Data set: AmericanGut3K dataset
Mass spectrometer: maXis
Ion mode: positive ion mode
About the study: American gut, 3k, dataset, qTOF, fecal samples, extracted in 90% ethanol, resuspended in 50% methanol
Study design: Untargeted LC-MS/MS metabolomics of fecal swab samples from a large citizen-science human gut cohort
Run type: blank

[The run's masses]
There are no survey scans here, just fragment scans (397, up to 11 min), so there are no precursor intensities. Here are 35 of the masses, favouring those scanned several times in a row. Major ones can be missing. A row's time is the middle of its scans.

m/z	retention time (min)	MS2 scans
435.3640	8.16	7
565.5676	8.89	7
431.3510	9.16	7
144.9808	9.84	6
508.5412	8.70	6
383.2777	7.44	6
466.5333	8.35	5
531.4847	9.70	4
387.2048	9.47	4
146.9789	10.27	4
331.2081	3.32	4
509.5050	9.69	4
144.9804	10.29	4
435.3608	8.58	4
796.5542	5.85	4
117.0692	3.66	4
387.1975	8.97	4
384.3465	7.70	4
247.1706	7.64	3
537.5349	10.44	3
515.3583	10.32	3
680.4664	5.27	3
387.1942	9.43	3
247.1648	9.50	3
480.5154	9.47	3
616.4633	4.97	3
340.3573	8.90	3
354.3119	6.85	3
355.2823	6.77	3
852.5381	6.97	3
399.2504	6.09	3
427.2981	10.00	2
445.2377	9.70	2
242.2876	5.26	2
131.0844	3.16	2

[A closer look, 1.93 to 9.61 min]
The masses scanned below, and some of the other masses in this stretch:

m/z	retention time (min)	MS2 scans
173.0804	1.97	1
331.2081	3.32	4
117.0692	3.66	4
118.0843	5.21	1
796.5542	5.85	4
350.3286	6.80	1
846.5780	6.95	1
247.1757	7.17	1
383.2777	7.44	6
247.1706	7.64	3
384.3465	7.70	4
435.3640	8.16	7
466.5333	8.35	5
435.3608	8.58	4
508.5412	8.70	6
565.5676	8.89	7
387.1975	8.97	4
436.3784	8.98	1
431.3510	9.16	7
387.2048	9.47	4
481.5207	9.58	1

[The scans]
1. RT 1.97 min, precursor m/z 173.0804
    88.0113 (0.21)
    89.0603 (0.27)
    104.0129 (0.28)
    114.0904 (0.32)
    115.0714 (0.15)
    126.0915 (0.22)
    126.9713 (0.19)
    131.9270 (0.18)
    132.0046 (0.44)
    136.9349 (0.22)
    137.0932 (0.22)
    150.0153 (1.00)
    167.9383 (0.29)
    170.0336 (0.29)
Small ions: 89.0603 C4H9O2+. Commonly read as 89.0603 (polyethylene glycol unit), though other structures fit. No confident formula. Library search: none.

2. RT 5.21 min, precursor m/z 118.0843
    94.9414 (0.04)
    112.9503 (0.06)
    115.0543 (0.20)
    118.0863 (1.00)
Best ion formula, uncertain: C5H12NO2+.

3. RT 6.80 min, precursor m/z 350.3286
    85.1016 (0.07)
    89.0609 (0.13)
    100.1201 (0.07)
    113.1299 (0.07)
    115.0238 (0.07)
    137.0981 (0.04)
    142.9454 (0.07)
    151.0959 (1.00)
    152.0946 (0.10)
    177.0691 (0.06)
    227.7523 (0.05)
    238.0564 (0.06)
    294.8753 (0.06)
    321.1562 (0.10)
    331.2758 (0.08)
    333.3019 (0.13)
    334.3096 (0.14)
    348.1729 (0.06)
Best ion formula, uncertain: C19H44NO4+. This scan alone may not settle the call.
Peaks:
85.1016: C6H13+
151.0959: C6H15O4+
Candidates for C19H40O4 [M+NH4]+, with the chance of each:
2-[2-(2-tridecoxyethoxy)ethoxy]ethanol, CCCCCCCCCCCCCOCCOCCOCCO, p=0.29
something else, p=0.71

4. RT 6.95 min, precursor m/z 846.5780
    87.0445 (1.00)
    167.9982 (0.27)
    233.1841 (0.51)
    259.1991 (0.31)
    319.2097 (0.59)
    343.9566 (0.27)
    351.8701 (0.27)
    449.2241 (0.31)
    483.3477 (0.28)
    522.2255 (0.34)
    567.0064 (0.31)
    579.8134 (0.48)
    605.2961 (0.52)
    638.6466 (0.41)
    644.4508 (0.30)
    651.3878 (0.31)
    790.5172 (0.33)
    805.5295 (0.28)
Mass differences fit C4H8 to 790.5172. Small ions: 87.0445 C4H7O2+. No confident formula. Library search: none.

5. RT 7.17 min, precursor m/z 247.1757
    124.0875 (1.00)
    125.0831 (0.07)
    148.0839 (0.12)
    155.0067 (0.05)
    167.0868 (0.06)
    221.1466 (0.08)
Tentative formulas, best first: C10H23N4O3+ 0.10. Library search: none.

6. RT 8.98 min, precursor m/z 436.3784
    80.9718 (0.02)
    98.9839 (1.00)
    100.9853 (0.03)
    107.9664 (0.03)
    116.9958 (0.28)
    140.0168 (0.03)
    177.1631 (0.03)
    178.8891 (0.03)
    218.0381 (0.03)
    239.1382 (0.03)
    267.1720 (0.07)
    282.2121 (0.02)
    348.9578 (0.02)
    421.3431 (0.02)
Best ion formula, uncertain: C27H50NO3+. This ion alone may not settle the call. Much of the strong signal is not assigned to this ion.

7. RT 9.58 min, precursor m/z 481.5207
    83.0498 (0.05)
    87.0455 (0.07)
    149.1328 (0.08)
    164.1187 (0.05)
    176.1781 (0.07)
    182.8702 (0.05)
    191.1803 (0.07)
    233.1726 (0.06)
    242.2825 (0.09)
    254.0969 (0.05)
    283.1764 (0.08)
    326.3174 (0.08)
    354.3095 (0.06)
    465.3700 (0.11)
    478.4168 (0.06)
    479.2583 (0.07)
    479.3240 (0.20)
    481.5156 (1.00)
Small ions: 149.1328 C11H17+, 83.0498 C5H7O+. No confident formula. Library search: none.

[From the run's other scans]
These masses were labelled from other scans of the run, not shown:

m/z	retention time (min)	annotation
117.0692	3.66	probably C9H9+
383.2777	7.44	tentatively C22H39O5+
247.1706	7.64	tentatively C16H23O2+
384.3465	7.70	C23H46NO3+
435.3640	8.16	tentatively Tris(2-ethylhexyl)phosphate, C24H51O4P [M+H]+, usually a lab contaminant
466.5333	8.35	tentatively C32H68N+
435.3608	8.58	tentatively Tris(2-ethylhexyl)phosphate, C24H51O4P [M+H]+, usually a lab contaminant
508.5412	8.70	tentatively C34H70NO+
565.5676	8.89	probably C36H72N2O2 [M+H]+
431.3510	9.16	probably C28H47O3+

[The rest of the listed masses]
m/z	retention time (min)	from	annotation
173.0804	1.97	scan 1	not assigned
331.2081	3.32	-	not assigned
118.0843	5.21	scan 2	tentatively C5H12NO2+
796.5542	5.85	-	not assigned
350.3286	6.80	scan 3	tentatively C19H44NO4+
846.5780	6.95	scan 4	not assigned
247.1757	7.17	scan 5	not assigned
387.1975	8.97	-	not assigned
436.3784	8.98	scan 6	tentatively C27H50NO3+ (the spectrum may be mixed)
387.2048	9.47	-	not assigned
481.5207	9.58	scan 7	not assigned